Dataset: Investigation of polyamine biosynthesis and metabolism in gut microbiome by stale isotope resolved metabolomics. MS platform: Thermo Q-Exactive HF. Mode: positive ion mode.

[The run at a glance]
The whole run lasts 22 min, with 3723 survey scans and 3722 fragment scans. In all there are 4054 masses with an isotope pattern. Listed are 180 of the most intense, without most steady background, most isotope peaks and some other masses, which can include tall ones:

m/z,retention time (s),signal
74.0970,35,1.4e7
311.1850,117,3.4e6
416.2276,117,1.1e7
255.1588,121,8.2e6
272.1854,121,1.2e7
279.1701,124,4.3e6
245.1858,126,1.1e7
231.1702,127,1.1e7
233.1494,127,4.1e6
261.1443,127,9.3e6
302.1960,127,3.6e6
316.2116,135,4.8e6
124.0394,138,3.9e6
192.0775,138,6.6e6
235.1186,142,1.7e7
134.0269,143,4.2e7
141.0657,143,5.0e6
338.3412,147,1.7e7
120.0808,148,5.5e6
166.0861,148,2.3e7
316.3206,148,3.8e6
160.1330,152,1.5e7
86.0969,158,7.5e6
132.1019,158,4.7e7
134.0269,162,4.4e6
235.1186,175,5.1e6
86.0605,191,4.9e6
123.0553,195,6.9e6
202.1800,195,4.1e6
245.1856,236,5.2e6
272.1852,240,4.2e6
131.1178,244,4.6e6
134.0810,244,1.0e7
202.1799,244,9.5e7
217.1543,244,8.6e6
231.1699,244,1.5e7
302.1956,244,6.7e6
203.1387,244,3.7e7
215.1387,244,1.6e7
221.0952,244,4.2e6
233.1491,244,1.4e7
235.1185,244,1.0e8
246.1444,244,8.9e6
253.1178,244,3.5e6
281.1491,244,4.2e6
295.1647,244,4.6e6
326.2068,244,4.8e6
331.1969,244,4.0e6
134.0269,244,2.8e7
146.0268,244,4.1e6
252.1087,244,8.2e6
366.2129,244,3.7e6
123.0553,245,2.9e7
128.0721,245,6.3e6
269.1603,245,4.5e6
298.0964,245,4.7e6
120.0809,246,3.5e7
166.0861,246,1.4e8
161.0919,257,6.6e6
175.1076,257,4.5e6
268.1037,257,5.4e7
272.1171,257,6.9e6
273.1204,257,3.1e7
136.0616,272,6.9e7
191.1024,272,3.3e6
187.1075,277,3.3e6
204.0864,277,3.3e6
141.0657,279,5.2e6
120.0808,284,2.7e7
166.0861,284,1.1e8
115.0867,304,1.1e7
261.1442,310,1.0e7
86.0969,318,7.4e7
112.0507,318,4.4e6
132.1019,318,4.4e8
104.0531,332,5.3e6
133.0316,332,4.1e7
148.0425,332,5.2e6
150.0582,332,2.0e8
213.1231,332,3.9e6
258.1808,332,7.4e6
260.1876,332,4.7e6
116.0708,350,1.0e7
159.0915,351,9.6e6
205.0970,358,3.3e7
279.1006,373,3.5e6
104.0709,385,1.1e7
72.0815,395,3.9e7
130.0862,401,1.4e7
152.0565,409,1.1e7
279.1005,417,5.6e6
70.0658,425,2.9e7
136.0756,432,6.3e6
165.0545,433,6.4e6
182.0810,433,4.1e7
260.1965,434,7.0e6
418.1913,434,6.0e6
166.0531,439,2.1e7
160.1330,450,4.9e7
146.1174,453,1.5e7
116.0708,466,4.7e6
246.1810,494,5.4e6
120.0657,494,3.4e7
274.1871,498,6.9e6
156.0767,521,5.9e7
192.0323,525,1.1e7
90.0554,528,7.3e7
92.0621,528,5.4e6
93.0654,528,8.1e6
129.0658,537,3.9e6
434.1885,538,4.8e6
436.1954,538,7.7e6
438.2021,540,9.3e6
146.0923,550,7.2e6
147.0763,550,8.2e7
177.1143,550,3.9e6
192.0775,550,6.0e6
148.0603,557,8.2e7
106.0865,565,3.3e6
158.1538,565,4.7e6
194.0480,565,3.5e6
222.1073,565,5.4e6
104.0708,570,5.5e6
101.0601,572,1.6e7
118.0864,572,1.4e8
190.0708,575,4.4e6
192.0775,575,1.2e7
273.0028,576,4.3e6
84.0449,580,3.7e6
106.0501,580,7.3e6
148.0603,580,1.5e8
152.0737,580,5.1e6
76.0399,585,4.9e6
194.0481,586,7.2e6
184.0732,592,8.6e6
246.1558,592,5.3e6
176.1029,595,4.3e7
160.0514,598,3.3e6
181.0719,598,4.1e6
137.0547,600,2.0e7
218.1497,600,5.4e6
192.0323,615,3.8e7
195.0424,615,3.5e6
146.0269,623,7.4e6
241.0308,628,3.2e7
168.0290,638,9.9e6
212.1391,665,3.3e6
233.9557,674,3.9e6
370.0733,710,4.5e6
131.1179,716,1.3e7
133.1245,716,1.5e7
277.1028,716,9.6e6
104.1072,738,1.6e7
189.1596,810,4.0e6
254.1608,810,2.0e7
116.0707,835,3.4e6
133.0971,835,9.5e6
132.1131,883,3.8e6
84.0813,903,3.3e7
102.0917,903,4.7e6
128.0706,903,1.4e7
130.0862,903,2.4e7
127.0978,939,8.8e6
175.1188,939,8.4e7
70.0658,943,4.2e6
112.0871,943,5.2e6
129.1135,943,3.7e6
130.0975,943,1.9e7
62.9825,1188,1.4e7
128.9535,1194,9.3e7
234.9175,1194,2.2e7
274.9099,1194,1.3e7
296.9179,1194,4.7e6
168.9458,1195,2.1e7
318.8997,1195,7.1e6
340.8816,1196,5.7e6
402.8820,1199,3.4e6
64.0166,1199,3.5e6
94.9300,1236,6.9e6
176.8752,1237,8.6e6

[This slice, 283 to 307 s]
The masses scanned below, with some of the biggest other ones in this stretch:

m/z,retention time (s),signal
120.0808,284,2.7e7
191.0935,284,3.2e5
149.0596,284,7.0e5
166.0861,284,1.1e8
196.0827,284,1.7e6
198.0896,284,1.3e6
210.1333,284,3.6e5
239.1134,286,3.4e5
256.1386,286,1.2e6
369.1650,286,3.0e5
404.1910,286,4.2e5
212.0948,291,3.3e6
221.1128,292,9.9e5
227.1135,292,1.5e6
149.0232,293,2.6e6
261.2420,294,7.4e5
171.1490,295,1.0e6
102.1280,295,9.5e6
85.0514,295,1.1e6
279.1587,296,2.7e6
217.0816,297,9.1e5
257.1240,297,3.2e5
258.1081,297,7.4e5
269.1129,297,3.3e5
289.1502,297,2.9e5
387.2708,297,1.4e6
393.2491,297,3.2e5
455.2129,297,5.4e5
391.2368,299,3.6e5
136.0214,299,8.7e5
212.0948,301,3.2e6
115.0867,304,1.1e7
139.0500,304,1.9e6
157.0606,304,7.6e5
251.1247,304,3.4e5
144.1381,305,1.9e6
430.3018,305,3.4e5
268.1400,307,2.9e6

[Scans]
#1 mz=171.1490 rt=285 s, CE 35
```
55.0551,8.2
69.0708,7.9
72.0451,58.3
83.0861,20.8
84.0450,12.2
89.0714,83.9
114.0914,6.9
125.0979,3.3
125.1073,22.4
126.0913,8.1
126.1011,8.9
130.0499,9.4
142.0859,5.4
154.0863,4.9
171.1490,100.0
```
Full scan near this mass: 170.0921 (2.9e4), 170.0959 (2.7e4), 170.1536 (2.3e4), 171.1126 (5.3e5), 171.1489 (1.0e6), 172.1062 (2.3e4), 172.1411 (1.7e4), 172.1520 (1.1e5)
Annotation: Tentatively 3-Cyclohexyl-1,1-dimethylurea, CN(C)C(=O)NC1CCCCC1 or a related isomer (C9H18N2O, [M+H]+). Confidence 0.54.
Candidates for C9H18N2O [M+H]+, with the chance of each:
3-Cyclohexyl-1,1-dimethylurea, CN(C)C(=O)NC1CCCCC1: 0.31
something else: 0.69
Peak formulas, by exact mass:
m/z 55.0551 C4H7+
m/z 69.0708 C5H9+
m/z 72.0451 C3H6NO+ (loss of C6H13N)
m/z 83.0861 C6H11+ (loss of C3H8N2O)
m/z 84.0450 C4H6NO+ (loss of C5H13N)
m/z 89.0714 C3H9N2O+ (loss of C6H10)
m/z 114.0914 C6H12NO+ (loss of C3H7N)
m/z 125.1073 C7H13N2+ (loss of C2H6O)
m/z 126.0913 C7H12NO+ (loss of C2H7N)
m/z 171.1490 precursor

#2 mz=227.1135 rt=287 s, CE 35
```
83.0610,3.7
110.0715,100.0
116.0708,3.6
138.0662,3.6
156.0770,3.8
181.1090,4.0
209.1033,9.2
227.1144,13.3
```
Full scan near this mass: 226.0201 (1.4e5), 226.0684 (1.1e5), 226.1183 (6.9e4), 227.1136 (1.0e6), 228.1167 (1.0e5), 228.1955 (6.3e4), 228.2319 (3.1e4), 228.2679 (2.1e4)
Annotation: C9H15N4O3+; most likely C9H14N4O3 as [M+H]+. No structure assigned. Confidence 0.98.
Candidates for C9H14N4O3 [M+H]+, with the chance of each:
Alanylhistidine, CC(N)C(=O)NC(Cc1cnc[nH]1)C(=O)O: 0.26
CC(NC(=O)C(N)Cc1cnc[nH]1)C(=O)O: 0.04
Carnosine, NCCC(=O)NC(Cc1cnc[nH]1)C(=O)O: 0.03
something else: 0.67
Peak formulas, by exact mass:
m/z 110.0715 C5H8N3+
m/z 209.1033 C9H13N4O2+ (loss of H2O)
m/z 227.1144 precursor

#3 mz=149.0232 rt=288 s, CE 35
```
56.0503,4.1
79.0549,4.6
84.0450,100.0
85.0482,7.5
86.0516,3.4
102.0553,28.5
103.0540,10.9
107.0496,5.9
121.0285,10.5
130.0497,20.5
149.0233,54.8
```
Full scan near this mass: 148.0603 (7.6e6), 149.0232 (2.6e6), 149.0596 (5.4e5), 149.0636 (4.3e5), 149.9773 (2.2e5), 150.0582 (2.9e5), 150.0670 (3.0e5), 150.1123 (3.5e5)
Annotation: Best ion formula, uncertain: C8H5O3+. May be an in-source fragment. Some main peaks are unassigned, so the spectrum may be mixed.

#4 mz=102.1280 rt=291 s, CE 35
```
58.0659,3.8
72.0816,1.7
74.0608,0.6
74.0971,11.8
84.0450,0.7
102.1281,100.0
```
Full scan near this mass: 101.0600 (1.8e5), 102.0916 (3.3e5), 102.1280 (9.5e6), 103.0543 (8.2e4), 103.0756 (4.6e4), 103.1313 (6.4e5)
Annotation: [M+H]+ of C6H15N, probably Triethylamine, CCN(CC)CC. Confidence 0.77. Likely class: Organonitrogen compounds.
Candidates for C6H15N [M+H]+, with the chance of each:
Triethylamine, CCN(CC)CC: 0.77
something else: 0.23
Peak formulas, by exact mass:
m/z 58.0659 C3H8N+ (loss of C3H8)
m/z 72.0816 C4H10N+ (loss of C2H6)
m/z 74.0971 C4H12N+ (loss of C2H4)
m/z 102.1281 precursor

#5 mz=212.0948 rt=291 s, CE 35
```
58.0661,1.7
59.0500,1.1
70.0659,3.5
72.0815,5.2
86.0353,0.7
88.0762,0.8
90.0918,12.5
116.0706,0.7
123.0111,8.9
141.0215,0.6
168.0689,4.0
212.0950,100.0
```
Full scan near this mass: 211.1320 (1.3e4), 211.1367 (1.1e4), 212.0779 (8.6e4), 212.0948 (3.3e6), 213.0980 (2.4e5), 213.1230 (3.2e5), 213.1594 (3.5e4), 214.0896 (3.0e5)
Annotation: The ion is C7H18NO4S+. Confidence 1.00. Likely class: Organic sulfonic acids and derivatives.
Peak formulas, by exact mass:
m/z 58.0661 C3H8N+
m/z 59.0500 C3H7O+
m/z 70.0659 C4H8N+
m/z 72.0815 C4H10N+
m/z 88.0762 C4H10NO+
m/z 90.0918 C4H12NO+
m/z 116.0706 C5H10NO2+
m/z 123.0111 C3H7O3S+ (loss of C4H11NO)
m/z 141.0215 C3H9O4S+ (loss of C4H9N)
m/z 168.0689 C5H14NO3S+ (loss of C2H4O)
m/z 212.0950 precursor

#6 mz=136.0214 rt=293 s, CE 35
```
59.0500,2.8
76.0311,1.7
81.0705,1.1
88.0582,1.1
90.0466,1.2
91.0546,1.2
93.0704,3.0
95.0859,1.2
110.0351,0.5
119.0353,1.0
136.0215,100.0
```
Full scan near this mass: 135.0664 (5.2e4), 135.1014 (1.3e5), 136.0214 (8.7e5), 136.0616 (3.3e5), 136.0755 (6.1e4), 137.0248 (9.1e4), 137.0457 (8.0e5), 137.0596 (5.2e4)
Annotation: Not annotated.

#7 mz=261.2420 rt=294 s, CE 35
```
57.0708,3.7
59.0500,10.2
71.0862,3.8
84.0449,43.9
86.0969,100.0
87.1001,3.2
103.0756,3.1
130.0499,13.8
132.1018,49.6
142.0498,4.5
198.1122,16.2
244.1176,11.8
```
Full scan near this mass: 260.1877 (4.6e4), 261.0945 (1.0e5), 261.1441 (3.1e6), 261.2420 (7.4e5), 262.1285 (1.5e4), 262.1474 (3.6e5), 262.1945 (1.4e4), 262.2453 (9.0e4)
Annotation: Unassigned. The spectrum may be mixed.

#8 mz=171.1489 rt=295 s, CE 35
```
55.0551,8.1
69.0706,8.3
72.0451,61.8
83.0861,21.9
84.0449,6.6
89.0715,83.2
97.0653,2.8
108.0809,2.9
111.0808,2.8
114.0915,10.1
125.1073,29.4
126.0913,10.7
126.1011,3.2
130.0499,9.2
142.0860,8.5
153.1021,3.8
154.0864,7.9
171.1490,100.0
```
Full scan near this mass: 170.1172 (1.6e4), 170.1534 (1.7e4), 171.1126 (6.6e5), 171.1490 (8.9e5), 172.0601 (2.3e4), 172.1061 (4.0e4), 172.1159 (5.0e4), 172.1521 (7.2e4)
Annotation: Tentatively 3-Cyclohexyl-1,1-dimethylurea, CN(C)C(=O)NC1CCCCC1 or a related isomer (C9H18N2O, [M+H]+). Confidence 0.54.
Candidates for C9H18N2O [M+H]+, with the chance of each:
3-Cyclohexyl-1,1-dimethylurea, CN(C)C(=O)NC1CCCCC1: 0.31
something else: 0.69
Peak formulas, by exact mass:
m/z 55.0551 C4H7+
m/z 69.0706 C5H9+
m/z 72.0451 C3H6NO+ (loss of C6H13N)
m/z 83.0861 C6H11+ (loss of C3H8N2O)
m/z 84.0449 C4H6NO+ (loss of C5H13N)
m/z 89.0715 C3H9N2O+ (loss of C6H10)
m/z 114.0915 C6H12NO+ (loss of C3H7N)
m/z 125.1073 C7H13N2+ (loss of C2H6O)
m/z 126.0913 C7H12NO+ (loss of C2H7N)
m/z 171.1490 precursor

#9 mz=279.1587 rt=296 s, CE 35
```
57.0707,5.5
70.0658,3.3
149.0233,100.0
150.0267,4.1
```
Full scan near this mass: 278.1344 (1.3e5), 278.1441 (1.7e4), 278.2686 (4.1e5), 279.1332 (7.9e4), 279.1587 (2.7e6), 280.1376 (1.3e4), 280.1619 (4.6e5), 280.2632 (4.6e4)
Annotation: Tentatively Dibutyl phthalate, CCCCOC(=O)c1ccccc1C(=O)OCCCC or a related isomer (C16H22O4, [M+H]+). Confidence 0.55. Likely class: Benzene and substituted derivatives.
Peak formulas, by exact mass:
m/z 57.0707 C4H9+
m/z 149.0233 C8H5O3+

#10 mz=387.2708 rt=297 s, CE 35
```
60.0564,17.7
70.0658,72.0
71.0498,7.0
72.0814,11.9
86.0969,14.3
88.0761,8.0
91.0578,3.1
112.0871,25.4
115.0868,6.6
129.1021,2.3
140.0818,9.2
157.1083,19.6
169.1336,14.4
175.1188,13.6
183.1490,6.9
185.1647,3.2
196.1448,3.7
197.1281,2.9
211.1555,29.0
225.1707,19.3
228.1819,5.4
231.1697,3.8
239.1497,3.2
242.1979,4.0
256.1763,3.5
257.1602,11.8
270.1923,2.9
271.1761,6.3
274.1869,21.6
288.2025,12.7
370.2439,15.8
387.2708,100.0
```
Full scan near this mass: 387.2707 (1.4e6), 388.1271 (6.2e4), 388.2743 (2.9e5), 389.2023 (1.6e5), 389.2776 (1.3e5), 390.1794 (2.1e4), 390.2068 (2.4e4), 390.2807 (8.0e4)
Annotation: C17H35N6O4+; most likely C17H34N6O4 as [M+H]+. No structure assigned. Confidence 0.96. Likely class: Polypeptides.
Candidates for C17H34N6O4 [M+H]+, with the chance of each:
Arg-Val-Ile, CCC(C)C(NC(=O)C(NC(=O)C(N)CCCN=C(N)N)C(C)C)C(=O)O: 0.17
Arg-Val-Leu, CC(C)CC(NC(=O)C(NC(=O)C(N)CCCN=C(N)N)C(C)C)C(=O)O: 0.09
something else: 0.74
Peak formulas, by exact mass:
m/z 70.0658 C4H8N+
m/z 71.0498 C4H7O+
m/z 72.0814 C4H10N+
m/z 86.0969 C5H12N+
m/z 88.0761 C4H10NO+
m/z 112.0871 C5H10N3+
m/z 115.0868 C5H11N2O+
m/z 140.0818 C6H10N3O+
m/z 157.1083 C6H13N4O+
m/z 169.1336 C9H17N2O+
m/z 175.1188 C6H15N4O2+
m/z 183.1490 C10H19N2O+
m/z 185.1647 C10H21N2O+
m/z 196.1448 C10H18N3O+
m/z 211.1555 C10H19N4O+
m/z 228.1819 C10H22N5O+
m/z 242.1979 C11H24N5O+
m/z 387.2708 precursor

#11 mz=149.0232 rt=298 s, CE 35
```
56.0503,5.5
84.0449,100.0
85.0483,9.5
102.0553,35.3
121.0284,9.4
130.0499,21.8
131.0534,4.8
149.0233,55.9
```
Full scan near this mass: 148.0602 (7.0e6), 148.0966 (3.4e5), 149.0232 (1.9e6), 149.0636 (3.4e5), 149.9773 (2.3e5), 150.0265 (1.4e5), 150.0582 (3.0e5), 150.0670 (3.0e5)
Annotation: Best ion formula, uncertain: C8H5O3+. May be an in-source fragment. Some main peaks are unassigned, so the spectrum may be mixed.

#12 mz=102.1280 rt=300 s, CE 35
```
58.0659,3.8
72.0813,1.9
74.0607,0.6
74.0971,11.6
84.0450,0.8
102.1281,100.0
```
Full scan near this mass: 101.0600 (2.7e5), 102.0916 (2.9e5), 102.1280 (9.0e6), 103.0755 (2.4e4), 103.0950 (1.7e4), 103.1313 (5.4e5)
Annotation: [M+H]+ of C6H15N, probably Triethylamine, CCN(CC)CC. Confidence 0.77. Likely class: Organonitrogen compounds.
Candidates for C6H15N [M+H]+, with the chance of each:
Triethylamine, CCN(CC)CC: 0.77
something else: 0.23
Peak formulas, by exact mass:
m/z 58.0659 C3H8N+ (loss of C3H8)
m/z 72.0813 C4H10N+ (loss of C2H6)
m/z 74.0971 C4H12N+ (loss of C2H4)
m/z 102.1281 precursor

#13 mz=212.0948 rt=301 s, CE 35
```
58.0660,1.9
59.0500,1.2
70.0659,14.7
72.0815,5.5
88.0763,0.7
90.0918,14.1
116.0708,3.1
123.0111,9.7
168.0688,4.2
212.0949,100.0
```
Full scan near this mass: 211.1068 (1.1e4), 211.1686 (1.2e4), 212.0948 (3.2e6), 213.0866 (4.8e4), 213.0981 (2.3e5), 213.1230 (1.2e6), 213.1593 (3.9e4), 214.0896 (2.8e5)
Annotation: Best ion formula, uncertain: C7H18NO4S+. Confidence 0.83.
Candidates for C7H17NO4S [M+H]+, with the chance of each:
C[N+](C)(CCO)CCCS(=O)(=O)[O-]: 0.46
something else: 0.54
Peak formulas, by exact mass:
m/z 58.0660 C3H8N+
m/z 59.0500 C3H7O+
m/z 70.0659 C4H8N+
m/z 72.0815 C4H10N+
m/z 88.0763 C4H10NO+
m/z 90.0918 C4H12NO+
m/z 116.0708 C5H10NO2+
m/z 123.0111 C3H7O3S+ (loss of C4H11NO)
m/z 168.0688 C5H14NO3S+ (loss of C2H4O)
m/z 212.0949 precursor

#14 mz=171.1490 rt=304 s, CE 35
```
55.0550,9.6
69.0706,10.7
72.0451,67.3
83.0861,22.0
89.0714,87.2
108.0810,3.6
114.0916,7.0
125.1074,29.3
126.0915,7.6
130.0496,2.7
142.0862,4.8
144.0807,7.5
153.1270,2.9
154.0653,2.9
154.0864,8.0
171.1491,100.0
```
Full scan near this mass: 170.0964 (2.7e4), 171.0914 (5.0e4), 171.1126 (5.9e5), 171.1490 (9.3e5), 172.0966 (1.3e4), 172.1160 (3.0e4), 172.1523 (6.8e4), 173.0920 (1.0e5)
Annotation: Tentatively 3-Cyclohexyl-1,1-dimethylurea, CN(C)C(=O)NC1CCCCC1 or a related isomer (C9H18N2O, [M+H]+). Confidence 0.55.
Candidates for C9H18N2O [M+H]+, with the chance of each:
3-Cyclohexyl-1,1-dimethylurea, CN(C)C(=O)NC1CCCCC1: 0.32
something else: 0.68
Peak formulas, by exact mass:
m/z 55.0550 C4H7+
m/z 69.0706 C5H9+
m/z 72.0451 C3H6NO+ (loss of C6H13N)
m/z 83.0861 C6H11+ (loss of C3H8N2O)
m/z 89.0714 C3H9N2O+ (loss of C6H10)
m/z 108.0810 C7H10N+
m/z 114.0916 C6H12NO+ (loss of C3H7N)
m/z 125.1074 C7H13N2+ (loss of C2H6O)
m/z 126.0915 C7H12NO+ (loss of C2H7N)
m/z 171.1491 precursor

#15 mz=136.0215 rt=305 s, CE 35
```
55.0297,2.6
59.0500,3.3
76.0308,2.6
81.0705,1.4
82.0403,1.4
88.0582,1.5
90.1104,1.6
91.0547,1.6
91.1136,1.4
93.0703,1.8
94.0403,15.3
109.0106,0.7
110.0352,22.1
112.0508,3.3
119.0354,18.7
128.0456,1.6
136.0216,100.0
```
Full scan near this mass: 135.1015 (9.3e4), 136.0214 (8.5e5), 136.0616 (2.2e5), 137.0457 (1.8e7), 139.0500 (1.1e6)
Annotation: Best ion formula, uncertain: C7H6NS+. This spectrum alone may not be enough to confirm it.

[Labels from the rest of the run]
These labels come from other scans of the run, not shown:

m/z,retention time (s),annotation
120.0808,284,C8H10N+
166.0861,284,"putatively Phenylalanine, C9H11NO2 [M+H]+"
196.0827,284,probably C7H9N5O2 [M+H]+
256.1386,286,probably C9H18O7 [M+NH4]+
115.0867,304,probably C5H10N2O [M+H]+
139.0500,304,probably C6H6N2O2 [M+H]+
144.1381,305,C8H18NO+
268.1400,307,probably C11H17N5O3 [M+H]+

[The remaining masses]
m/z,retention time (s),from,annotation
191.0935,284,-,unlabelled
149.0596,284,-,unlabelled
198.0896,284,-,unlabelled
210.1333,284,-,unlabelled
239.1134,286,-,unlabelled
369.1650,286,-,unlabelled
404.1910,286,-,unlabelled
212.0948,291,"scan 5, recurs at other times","C7H18NO4S+ (perhaps background, or a peak's tail)"
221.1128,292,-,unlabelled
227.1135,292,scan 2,probably C9H14N4O3 [M+H]+
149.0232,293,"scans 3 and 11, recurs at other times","tentatively C8H5O3+ (the spectrum may be mixed) (perhaps background, or a peak's tail)"
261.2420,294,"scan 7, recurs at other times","unlabelled (perhaps background, or a peak's tail)"
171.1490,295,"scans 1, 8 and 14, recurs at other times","tentatively 3-Cyclohexyl-1,1-dimethylurea or an isomer, C9H18N2O [M+H]+ (perhaps background, or a peak's tail)"
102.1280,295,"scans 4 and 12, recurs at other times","likely Triethylamine, C6H15N [M+H]+, usually a lab contaminant (perhaps background, or a peak's tail)"
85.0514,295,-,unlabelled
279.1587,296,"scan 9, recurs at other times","tentatively Dibutyl phthalate or an isomer, C16H22O4 [M+H]+, usually a lab contaminant (perhaps background, or a peak's tail)"
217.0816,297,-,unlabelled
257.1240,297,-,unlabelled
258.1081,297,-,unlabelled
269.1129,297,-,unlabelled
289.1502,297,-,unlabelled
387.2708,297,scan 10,probably C17H34N6O4 [M+H]+
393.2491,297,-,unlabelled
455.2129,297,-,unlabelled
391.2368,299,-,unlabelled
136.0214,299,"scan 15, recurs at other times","tentatively C7H6NS+ (perhaps background, or a peak's tail)"
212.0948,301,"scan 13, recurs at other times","tentatively C7H18NO4S+ (perhaps background, or a peak's tail)"
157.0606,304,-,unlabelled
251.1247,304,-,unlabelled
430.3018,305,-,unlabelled